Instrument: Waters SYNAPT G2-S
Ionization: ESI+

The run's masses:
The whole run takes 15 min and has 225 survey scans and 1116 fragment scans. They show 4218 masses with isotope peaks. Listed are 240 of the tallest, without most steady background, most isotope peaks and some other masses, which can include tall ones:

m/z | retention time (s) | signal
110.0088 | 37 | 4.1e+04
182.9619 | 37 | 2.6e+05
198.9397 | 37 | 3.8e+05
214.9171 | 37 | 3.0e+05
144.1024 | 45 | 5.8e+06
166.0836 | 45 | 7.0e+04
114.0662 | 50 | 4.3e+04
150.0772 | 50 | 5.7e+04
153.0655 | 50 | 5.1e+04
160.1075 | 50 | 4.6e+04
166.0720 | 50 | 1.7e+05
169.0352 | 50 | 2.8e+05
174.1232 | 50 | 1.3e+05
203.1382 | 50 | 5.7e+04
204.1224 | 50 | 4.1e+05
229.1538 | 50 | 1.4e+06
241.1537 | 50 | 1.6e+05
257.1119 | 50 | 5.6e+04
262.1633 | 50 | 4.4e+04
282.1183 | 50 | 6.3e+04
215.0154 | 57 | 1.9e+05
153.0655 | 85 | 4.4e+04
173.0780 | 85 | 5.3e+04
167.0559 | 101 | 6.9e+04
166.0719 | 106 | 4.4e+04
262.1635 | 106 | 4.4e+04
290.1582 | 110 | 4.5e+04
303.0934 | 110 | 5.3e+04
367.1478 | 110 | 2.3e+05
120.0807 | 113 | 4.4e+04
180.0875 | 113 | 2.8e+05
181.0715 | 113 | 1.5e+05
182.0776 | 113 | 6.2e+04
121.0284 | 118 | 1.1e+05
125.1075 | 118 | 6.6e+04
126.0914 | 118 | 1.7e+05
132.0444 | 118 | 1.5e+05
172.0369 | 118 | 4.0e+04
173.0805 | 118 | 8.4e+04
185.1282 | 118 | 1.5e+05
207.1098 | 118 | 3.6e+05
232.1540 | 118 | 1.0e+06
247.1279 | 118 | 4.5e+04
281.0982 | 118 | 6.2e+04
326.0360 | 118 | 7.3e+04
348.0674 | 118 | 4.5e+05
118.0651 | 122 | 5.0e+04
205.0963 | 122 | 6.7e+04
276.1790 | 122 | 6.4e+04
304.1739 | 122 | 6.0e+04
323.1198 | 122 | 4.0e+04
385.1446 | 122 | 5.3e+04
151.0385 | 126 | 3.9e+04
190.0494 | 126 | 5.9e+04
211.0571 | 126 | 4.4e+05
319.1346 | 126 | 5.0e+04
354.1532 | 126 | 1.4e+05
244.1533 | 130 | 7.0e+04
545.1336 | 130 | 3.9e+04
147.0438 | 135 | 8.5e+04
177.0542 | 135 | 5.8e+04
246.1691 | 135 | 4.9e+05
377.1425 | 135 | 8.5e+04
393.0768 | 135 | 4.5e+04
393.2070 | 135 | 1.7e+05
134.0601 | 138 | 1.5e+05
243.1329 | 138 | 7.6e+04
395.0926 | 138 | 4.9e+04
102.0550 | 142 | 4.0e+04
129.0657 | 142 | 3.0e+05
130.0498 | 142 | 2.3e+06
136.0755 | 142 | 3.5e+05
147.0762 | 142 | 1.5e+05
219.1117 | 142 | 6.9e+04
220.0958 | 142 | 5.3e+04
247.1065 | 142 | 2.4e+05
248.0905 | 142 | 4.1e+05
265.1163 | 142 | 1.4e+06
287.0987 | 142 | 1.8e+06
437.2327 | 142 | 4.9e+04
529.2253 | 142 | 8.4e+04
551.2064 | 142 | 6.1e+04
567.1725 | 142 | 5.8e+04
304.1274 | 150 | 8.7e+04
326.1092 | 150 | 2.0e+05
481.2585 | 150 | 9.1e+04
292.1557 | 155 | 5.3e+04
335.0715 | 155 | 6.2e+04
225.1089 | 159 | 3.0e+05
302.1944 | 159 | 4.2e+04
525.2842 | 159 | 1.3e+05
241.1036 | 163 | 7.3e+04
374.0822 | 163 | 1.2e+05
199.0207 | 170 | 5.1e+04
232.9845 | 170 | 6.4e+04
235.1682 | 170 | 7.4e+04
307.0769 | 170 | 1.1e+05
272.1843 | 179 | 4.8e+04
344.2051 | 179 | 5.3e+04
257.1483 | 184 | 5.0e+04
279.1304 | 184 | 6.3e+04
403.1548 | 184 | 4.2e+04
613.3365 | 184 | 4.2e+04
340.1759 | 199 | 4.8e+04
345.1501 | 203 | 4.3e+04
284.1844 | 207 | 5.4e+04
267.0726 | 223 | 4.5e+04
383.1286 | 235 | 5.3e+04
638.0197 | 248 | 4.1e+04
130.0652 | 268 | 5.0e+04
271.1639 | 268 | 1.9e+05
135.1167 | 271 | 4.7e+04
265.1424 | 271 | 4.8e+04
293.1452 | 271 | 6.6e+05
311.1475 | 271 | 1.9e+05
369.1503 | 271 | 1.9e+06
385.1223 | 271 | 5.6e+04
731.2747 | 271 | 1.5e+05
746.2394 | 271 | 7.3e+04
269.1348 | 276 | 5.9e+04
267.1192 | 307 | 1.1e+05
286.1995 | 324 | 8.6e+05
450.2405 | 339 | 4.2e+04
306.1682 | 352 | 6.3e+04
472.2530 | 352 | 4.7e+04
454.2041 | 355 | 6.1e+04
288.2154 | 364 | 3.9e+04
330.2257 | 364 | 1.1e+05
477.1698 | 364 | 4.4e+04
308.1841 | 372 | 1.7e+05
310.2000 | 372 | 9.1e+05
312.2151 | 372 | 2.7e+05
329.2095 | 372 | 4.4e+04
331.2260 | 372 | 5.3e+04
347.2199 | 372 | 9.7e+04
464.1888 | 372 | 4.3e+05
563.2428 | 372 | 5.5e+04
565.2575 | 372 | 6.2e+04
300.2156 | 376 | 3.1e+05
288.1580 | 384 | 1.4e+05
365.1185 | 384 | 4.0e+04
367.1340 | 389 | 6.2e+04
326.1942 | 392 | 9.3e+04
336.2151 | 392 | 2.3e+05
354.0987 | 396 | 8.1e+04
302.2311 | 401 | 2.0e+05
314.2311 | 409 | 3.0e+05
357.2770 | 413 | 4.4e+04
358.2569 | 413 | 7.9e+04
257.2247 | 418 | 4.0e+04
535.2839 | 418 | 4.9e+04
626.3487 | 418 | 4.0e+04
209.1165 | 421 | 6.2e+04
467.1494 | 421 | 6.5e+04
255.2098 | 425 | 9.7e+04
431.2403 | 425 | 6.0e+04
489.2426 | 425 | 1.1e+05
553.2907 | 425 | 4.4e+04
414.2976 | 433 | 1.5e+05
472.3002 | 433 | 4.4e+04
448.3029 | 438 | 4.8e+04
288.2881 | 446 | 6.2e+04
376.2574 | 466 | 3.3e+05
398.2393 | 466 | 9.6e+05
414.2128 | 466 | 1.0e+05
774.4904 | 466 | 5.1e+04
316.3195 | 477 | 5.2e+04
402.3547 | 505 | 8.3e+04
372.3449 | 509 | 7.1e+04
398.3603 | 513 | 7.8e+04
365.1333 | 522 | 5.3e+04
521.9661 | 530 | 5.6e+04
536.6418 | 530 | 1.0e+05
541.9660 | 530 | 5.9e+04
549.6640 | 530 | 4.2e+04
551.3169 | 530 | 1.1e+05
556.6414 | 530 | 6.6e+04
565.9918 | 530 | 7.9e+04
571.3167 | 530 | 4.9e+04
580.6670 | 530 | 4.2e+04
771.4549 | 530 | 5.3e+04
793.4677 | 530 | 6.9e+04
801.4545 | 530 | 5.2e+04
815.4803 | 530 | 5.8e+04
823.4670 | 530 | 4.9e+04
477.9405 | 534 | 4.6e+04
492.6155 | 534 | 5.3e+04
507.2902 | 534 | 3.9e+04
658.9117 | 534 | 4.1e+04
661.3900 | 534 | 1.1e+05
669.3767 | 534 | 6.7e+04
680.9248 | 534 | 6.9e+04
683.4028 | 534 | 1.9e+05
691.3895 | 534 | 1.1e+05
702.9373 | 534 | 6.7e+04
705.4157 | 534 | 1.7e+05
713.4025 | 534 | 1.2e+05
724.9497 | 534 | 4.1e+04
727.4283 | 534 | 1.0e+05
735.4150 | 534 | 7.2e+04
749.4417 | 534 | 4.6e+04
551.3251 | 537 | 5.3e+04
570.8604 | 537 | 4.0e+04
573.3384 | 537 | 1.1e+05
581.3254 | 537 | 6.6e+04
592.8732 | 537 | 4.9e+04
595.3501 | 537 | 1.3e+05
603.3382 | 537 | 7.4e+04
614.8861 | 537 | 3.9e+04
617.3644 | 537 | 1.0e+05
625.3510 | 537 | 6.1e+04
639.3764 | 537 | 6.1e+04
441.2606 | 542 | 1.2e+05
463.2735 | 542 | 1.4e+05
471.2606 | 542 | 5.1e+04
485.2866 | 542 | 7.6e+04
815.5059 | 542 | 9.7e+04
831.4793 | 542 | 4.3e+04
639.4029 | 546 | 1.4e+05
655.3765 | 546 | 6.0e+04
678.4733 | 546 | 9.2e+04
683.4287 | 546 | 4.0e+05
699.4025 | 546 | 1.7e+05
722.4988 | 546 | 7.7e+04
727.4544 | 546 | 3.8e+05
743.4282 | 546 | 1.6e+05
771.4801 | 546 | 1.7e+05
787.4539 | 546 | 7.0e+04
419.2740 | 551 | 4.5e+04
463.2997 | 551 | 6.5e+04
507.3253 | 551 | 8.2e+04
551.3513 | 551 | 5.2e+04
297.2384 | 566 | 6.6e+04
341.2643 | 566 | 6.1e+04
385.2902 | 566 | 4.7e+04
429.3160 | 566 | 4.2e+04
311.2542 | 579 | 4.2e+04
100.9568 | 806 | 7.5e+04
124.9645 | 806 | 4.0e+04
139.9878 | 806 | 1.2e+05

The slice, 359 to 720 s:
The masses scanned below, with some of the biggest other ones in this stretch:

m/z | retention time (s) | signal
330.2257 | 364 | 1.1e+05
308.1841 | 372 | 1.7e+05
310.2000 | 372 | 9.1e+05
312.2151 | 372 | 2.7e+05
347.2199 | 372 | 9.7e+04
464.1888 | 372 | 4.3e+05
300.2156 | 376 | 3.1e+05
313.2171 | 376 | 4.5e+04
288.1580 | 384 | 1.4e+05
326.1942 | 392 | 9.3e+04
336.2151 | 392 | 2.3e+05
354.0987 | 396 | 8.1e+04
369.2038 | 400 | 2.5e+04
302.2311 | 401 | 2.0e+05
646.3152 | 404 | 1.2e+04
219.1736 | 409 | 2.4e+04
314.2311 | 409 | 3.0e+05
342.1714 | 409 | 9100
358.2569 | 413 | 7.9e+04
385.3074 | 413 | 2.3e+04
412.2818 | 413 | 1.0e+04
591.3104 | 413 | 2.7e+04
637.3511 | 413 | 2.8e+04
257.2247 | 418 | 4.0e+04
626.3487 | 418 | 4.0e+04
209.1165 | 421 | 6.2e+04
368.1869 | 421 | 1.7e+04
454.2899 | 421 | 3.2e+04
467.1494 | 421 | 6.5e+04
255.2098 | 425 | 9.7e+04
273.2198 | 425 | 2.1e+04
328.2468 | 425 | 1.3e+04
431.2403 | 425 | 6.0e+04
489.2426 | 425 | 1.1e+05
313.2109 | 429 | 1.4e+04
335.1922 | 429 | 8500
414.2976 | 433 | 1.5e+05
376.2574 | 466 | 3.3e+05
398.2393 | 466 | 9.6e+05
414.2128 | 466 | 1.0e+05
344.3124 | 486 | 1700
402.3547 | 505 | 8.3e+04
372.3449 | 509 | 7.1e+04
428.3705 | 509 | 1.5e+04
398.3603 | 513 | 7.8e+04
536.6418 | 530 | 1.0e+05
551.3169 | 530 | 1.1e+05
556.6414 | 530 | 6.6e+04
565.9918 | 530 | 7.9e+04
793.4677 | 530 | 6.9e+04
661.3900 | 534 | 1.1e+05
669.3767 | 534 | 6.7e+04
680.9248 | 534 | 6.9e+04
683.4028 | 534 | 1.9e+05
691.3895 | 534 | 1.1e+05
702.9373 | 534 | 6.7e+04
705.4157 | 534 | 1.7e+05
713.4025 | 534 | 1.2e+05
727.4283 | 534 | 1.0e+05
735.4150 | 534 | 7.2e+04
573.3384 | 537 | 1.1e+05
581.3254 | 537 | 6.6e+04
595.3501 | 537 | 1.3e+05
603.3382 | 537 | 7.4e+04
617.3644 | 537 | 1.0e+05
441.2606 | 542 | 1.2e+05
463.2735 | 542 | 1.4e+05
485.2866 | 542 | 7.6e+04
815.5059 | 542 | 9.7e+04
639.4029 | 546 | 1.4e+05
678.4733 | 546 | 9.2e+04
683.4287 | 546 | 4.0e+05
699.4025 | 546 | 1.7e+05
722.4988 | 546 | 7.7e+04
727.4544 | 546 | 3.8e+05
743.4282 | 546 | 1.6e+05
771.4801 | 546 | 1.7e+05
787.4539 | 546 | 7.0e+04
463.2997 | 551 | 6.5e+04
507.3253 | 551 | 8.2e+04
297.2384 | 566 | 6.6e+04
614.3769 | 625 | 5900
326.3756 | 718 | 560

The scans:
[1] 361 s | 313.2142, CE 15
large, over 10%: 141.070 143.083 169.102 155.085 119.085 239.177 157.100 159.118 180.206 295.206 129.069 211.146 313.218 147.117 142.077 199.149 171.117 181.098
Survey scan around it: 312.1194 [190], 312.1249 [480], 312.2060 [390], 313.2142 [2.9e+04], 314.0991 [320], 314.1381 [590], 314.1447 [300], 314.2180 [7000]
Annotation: Losses from the precursor: H2O to 295.206. Ion formula probably C21H29O2+. Estimated probability 0.83.

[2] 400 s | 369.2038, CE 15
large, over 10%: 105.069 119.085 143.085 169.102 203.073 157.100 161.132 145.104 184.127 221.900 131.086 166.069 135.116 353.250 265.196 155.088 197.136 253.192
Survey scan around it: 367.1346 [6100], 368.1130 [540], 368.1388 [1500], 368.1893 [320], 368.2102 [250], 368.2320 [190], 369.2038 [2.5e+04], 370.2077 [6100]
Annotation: Ion formula probably C21H30NaO4+. Another ion of the same compound would help confirm this. Estimated probability 0.68.

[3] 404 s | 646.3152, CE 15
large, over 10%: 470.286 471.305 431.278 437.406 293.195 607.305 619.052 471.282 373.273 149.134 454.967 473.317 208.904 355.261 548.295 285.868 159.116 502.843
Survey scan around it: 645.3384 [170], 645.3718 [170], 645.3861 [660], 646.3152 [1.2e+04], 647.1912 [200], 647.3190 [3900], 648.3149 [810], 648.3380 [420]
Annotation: Losses from the precursor: C6H8O6 to 470.286. Ion formula probably C32H49NNaO11+. Another ion of the same compound would help confirm this. Estimated probability 0.55.

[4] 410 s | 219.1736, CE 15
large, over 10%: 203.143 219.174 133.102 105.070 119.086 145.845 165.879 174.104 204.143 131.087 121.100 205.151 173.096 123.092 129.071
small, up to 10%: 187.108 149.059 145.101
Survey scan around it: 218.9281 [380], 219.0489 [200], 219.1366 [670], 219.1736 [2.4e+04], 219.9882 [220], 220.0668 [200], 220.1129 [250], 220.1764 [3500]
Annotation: The ion is C15H23O+. Estimated probability 0.91.

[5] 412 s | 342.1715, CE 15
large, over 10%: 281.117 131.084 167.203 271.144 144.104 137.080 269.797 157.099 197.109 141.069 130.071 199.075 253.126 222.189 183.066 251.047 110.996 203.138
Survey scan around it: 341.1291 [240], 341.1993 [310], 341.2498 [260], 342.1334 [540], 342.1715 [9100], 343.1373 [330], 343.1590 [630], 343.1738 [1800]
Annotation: Ion formula probably C17H28NO4S+. A better scan would help confirm this. Much of the strong signal is not assigned to this ion.

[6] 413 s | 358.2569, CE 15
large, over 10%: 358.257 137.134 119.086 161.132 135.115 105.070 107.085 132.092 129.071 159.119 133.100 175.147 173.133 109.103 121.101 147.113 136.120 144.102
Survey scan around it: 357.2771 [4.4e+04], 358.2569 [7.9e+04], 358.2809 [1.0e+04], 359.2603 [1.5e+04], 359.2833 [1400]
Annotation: Likely formula C19H35NO5 ([M+H]+, ion C19H36NO5+). A better scan would help confirm this. Estimated probability 0.81.

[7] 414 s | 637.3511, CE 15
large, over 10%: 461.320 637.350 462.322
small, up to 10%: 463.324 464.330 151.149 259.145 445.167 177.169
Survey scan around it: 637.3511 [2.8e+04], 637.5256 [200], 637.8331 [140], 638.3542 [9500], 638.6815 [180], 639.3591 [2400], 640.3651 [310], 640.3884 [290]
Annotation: Losses from the precursor: C6H8O6 to 461.320. Ion formula probably C32H54NaO11+. A better scan would help confirm this.

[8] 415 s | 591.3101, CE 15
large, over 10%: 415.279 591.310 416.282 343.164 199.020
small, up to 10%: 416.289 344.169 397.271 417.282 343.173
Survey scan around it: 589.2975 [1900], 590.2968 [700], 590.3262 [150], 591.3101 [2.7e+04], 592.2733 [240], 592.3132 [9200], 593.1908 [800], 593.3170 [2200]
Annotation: Level 3: C30H48O10 | [M+Na]+ | CC(CCC(=O)O)C1CCC2C3CCC4CC(OC5OC(C(=O)O)C(O)C(O)C5O)CCC4(C)C3CC(O)C12C or isomer. Belongs to Lipids and lipid-like molecules > Steroids and steroid derivatives.

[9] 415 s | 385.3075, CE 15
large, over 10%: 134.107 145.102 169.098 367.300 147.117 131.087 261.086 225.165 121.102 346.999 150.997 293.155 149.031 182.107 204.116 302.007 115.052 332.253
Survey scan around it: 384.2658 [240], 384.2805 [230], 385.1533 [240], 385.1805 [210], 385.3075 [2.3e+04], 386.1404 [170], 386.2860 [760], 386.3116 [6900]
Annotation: The ion is C26H41O2+. A better scan would help confirm this. Much of the strong signal is not assigned to this ion.

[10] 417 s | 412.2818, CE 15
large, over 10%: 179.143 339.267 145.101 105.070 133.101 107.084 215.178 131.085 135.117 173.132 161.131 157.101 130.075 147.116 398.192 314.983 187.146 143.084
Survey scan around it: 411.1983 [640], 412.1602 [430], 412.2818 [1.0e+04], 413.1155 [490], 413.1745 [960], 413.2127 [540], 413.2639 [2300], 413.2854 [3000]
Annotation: Ion formula probably C26H38NO3+. A better scan would help confirm this. Estimated probability 0.81.

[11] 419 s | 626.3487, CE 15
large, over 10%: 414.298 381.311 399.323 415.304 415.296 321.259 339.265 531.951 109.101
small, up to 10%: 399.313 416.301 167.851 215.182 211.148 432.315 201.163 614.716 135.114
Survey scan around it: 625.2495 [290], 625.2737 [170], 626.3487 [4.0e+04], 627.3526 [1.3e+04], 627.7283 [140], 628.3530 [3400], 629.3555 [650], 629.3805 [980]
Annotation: Likely formula C32H51NO11 ([M+H]+, ion C32H52NO11+). Estimated probability 0.86. Class: Steroids and steroid derivatives. A better scan would help confirm this.
Chance of each structure for C32H51NO11 [M+H]+: 14% Glycochenodeoxycholic acid 3-glucuronide, CC(CCC(=O)NCC(=O)O)C1CCC2C3C(O)CC4CC(OC5OC(C(=O)O)C(O)C(O)C5O)CCC4(C)C3CCC12C; 9% CC(CCC(=O)NCC(=O)O)C1CCC2C3CCC4CC(OC5OC(C(=O)O)C(O)C(O)C5O)CCC4(C)C3CC(O)C12C (in silico); 77% not listed

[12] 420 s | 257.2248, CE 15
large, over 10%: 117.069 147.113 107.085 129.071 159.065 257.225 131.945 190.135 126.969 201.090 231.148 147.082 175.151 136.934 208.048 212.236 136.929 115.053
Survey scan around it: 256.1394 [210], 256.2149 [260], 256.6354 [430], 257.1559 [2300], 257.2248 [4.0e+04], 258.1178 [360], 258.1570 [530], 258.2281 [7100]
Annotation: The ion is C19H29+. A better scan would help confirm this. Much of the strong signal is not assigned to this ion.

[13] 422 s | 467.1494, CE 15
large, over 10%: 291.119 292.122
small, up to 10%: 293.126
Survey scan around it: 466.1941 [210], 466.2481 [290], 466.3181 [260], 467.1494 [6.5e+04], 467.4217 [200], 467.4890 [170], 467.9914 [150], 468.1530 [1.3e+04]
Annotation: Losses from the precursor: C6H8O6 to 291.119. Ion formula probably C20H28NaO11+. Estimated probability 0.63.

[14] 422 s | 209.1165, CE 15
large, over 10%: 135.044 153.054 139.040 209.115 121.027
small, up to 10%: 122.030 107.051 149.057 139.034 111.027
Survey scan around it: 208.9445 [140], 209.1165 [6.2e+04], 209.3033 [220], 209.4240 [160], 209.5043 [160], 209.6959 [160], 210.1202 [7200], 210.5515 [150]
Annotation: Losses from the precursor: C4H8 to 153.054. Likely formula C12H16O3 ([M+H]+, ion C12H17O3+). Estimated probability 0.82.

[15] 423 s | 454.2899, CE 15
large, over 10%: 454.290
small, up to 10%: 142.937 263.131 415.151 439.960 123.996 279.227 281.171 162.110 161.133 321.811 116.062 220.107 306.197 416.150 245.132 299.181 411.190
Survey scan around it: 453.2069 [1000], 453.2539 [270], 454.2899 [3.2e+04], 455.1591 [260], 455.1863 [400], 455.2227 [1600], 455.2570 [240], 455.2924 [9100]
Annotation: Small ions: 161.133 C12H17+. No formula scored well. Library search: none.

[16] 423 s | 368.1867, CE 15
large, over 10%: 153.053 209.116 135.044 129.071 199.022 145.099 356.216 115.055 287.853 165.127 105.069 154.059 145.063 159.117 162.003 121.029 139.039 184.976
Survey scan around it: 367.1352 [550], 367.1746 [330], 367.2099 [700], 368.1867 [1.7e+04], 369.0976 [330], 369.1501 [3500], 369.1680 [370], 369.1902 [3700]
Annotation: Small ions: 129.071 C10H9+, 115.055 C9H7+. No formula scored well. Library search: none.

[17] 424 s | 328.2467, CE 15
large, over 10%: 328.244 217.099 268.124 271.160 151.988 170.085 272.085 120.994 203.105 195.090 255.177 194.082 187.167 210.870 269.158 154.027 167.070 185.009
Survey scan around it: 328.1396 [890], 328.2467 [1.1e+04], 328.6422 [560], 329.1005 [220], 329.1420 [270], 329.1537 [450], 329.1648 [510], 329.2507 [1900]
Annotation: No formula scored well. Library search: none.

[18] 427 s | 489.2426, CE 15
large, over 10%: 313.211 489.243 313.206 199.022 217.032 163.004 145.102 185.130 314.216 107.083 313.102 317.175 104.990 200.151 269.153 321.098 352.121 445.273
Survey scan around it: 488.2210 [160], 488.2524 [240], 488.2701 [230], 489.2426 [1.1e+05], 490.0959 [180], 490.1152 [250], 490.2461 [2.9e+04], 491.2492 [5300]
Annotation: Losses from the precursor: C6H8O6 to 313.211. [M+Na]+ of C25H38O8; a weak lead is Androsterone glucuronide, CC12CCC3C(CCC4CC(OC5OC(C(=O)O)C(O)C(O)C5O)CCC43C)C1CCC2=O or something close to it. A better scan would help confirm this. Estimated probability 0.57.

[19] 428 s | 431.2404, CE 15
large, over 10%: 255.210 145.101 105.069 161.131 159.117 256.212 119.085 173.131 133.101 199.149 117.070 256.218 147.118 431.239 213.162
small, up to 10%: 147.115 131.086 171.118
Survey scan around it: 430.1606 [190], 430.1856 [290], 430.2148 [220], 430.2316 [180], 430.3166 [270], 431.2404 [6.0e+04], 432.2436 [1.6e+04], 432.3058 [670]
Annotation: Losses from the precursor: C6H8O6 to 255.210. [M+H-2H2O]+ of C25H38O8; probably Androsterone glucuronide, CC12CCC3C(CCC4CC(OC5OC(C(=O)O)C(O)C(O)C5O)CCC43C)C1CCC2=O or a near isomer. Estimated probability 0.80. Class: Steroids and steroid derivatives.

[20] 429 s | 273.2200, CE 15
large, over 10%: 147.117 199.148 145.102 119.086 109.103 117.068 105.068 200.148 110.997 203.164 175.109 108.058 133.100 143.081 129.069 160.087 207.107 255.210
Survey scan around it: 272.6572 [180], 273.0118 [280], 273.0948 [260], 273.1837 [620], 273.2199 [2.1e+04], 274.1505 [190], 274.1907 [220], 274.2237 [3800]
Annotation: Losses from the precursor: H2O to 255.210. Ion formula probably C19H29O+. Much of the strong signal is not assigned to this ion.

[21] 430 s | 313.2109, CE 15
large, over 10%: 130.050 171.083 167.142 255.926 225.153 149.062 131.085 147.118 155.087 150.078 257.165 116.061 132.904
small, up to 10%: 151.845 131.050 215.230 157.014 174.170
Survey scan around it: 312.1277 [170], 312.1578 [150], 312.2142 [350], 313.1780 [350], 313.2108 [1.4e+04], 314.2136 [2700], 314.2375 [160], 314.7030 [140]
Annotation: Ion formula probably C19H30NaO2+. May be an in-source fragment. Much of the strong signal is not assigned to this ion.

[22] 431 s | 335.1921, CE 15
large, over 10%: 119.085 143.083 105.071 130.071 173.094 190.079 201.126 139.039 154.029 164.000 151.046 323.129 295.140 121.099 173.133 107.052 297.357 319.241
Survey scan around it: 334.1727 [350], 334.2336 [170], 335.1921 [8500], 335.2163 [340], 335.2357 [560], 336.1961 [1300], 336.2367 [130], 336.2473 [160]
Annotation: Small ions: 105.071 C8H9+. No formula scored well. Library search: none.

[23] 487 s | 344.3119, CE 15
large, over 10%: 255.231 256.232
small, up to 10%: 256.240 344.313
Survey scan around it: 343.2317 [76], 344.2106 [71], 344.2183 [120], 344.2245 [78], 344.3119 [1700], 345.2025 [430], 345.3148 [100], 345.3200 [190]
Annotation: Ion formula probably C20H42NO3+. Estimated probability 0.74.

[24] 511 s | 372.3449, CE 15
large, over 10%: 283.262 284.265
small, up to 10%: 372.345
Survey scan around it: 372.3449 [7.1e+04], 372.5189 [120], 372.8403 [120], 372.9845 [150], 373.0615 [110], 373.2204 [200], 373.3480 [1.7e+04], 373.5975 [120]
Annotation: The ion is C22H46NO3+. Estimated probability 0.98.

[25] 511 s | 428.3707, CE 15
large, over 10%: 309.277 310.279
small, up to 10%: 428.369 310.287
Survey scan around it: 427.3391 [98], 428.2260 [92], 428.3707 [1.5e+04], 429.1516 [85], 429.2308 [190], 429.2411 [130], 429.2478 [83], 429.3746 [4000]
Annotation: [M]+ of C25H50NO4; a weak lead is CCCCCCCCC=CCCCCCCCC(=O)OCC[N+](C)(CCO)CCO or something close to it. Estimated probability 0.58.

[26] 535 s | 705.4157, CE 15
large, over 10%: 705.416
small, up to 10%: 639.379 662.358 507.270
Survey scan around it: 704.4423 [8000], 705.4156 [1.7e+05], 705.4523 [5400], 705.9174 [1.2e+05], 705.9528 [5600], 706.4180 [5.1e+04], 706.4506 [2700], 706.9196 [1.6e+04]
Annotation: Ion formula probably C37H62NaO11+. Another ion of the same compound would help confirm this.

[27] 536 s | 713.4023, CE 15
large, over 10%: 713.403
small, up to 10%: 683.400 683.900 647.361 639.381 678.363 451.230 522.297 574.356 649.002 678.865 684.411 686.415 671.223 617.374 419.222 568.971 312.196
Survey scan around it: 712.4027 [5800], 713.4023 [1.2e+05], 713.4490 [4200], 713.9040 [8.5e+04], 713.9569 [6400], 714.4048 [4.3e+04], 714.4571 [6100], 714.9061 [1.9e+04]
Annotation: Likely multiply charged ion. Another ion of the same compound would help confirm this. Estimated probability 0.90.

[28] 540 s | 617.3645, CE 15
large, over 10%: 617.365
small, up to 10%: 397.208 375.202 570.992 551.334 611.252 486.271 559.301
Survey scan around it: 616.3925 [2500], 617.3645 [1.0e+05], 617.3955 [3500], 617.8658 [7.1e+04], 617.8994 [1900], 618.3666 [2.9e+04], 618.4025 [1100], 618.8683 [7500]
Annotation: Likely multiply charged ion. Another ion of the same compound would help confirm this. Estimated probability 0.90.

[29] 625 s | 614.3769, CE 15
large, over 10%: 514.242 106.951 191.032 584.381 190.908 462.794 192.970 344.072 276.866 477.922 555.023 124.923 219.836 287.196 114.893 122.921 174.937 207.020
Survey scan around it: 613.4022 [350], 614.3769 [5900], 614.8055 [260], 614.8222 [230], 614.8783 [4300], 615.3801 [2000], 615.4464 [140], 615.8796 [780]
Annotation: No formula scored well. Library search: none.

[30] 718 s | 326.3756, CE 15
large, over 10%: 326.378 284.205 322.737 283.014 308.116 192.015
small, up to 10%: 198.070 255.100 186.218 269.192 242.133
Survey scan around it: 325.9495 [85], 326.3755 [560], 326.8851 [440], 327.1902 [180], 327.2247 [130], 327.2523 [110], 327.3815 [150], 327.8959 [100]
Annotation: Ion formula probably C22H48N+. A better scan would help confirm this. The spectrum may be mixed.

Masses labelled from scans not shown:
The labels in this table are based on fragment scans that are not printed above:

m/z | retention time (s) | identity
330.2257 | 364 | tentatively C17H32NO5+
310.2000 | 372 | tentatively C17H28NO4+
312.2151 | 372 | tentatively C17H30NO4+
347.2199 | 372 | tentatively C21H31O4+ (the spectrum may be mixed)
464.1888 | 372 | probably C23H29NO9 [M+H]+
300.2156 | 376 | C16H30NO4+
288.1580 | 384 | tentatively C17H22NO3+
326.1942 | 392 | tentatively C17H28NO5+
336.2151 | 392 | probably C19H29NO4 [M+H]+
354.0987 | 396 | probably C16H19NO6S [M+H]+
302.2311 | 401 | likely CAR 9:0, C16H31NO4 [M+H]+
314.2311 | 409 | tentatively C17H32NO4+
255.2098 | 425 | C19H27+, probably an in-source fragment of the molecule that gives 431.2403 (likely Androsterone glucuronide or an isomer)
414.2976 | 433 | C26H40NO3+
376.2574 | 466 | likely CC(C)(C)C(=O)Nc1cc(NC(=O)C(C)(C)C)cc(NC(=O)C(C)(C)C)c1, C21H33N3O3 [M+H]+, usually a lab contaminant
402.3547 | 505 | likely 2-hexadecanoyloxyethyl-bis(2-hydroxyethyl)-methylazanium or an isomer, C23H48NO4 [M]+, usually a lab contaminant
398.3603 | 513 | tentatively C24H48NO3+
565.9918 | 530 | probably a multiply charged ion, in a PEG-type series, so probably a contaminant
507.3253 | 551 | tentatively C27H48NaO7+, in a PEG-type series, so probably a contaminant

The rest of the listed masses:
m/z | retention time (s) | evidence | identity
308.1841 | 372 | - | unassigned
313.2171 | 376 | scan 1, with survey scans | probably an isotope peak of 312.2151, and not the ion that its scan alone suggests
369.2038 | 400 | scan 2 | tentatively C21H30NaO4+
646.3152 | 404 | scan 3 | tentatively C32H49NNaO11+
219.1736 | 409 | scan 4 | C15H23O+
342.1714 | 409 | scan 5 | tentatively C17H28NO4S+ (the spectrum may be mixed)
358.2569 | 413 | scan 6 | probably C19H35NO5 [M+H]+
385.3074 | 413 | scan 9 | probably C26H41O2+ (the spectrum may be mixed)
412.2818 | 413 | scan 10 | tentatively C26H38NO3+
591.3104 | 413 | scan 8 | tentatively CC(CCC(=O)O)C1CCC2C3CCC4CC(OC5OC(C(=O)O)C(O)C(O)C5O)CCC4(C)C3CC(O)C12C or an isomer, C30H48O10 [M+Na]+
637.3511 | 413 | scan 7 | tentatively C32H54NaO11+
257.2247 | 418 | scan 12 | probably C19H29+ (the spectrum may be mixed)
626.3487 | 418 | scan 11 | probably C32H51NO11 [M+H]+
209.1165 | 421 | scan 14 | probably C12H16O3 [M+H]+
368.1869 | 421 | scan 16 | unassigned
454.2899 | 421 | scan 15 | unassigned
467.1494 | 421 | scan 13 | tentatively C20H28NaO11+
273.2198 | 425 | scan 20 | tentatively C19H29O+ (the spectrum may be mixed)
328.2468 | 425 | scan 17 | unassigned
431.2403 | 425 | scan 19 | likely Androsterone glucuronide or an isomer, C25H38O8 [M+H-2H2O]+
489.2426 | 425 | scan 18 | tentatively Androsterone glucuronide or an isomer, C25H38O8 [M+Na]+
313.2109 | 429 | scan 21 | tentatively C19H30NaO2+ (the spectrum may be mixed)
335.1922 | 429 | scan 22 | unassigned
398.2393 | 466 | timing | probably [M+Na]+ of the molecule that gives 376.2574 (C21H33N3O3), usually a lab contaminant
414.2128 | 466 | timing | probably [M+K]+ of the molecule that gives 376.2574 (C21H33N3O3), usually a lab contaminant
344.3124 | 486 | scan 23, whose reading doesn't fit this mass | unassigned
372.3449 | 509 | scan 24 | C22H46NO3+
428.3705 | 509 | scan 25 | tentatively CCCCCCCCC=CCCCCCCCC(=O)OCC[N+](C)(CCO)CCO or an isomer, C25H50NO4 [M]+, usually a lab contaminant
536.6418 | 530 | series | likely an ethoxylated polymer, one of a series 44.026 Da apart in neutral mass
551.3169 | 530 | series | likely an ethoxylated polymer, one of a series 44.026 Da apart in neutral mass
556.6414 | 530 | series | likely an ethoxylated polymer, one of a series 44.026 Da apart in neutral mass
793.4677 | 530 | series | likely an ethoxylated polymer, one of a series 44.026 Da apart in neutral mass
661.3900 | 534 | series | likely an ethoxylated polymer, one of a series 44.026 Da apart in neutral mass
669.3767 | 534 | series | likely an ethoxylated polymer, one of a series 44.026 Da apart in neutral mass
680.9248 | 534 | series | likely an ethoxylated polymer, one of a series 44.026 Da apart in neutral mass
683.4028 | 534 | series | likely an ethoxylated polymer, one of a series 44.026 Da apart in neutral mass
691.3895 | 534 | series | likely an ethoxylated polymer, one of a series 44.026 Da apart in neutral mass
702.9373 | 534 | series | likely an ethoxylated polymer, one of a series 44.026 Da apart in neutral mass
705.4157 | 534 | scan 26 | tentatively C37H62NaO11+, in a PEG-type series, so probably a contaminant
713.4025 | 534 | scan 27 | probably a multiply charged ion, in a PEG-type series, so probably a contaminant
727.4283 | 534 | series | likely an ethoxylated polymer, one of a series 44.026 Da apart in neutral mass
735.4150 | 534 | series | likely an ethoxylated polymer, one of a series 44.026 Da apart in neutral mass
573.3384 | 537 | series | likely an ethoxylated polymer, one of a series 44.026 Da apart in neutral mass
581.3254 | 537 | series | likely an ethoxylated polymer, one of a series 44.026 Da apart in neutral mass
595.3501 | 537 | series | likely an ethoxylated polymer, one of a series 44.026 Da apart in neutral mass
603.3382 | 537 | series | likely an ethoxylated polymer, one of a series 44.026 Da apart in neutral mass
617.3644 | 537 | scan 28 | probably a multiply charged ion, in a PEG-type series, so probably a contaminant
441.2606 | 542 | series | likely an ethoxylated polymer, one of a series 44.026 Da apart in neutral mass
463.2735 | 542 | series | likely an ethoxylated polymer, one of a series 44.026 Da apart in neutral mass
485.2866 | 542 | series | likely an ethoxylated polymer, one of a series 44.026 Da apart in neutral mass
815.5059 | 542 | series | likely an ethoxylated polymer, one of a series 44.026 Da apart in neutral mass
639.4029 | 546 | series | likely an ethoxylated polymer, one of a series 44.026 Da apart in neutral mass
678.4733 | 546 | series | likely an ethoxylated polymer, one of a series 44.026 Da apart in neutral mass
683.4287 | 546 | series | likely an ethoxylated polymer, one of a series 44.026 Da apart in neutral mass
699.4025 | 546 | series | likely an ethoxylated polymer, one of a series 44.026 Da apart in neutral mass
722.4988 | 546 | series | likely an ethoxylated polymer, one of a series 44.026 Da apart in neutral mass
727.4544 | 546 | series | likely an ethoxylated polymer, one of a series 44.026 Da apart in neutral mass
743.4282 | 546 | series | likely an ethoxylated polymer, one of a series 44.026 Da apart in neutral mass
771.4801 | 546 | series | likely an ethoxylated polymer, one of a series 44.026 Da apart in neutral mass
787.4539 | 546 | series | likely an ethoxylated polymer, one of a series 44.026 Da apart in neutral mass
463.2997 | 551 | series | likely an ethoxylated polymer, one of a series 44.026 Da apart in neutral mass
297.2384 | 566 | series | likely an ethoxylated polymer, one of a series 44.026 Da apart in neutral mass
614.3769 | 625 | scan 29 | unassigned
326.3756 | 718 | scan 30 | tentatively C22H48N+ (the spectrum may be mixed)

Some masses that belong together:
- At 425 s, 2 masses probably come from one molecule, likely Androsterone glucuronide or an isomer (C25H38O8): 431.2403 [M+H-2H2O]+ and 255.2098 fragment.
- At 466 s, 3 masses probably come from one molecule, likely CC(C)(C)C(=O)Nc1cc(NC(=O)C(C)(C)C)cc(NC(=O)C(C)(C)C)c1 (C21H33N3O3), usually a lab contaminant: 376.2574 [M+H]+, 398.2393 [M+Na]+ and 414.2128 [M+K]+.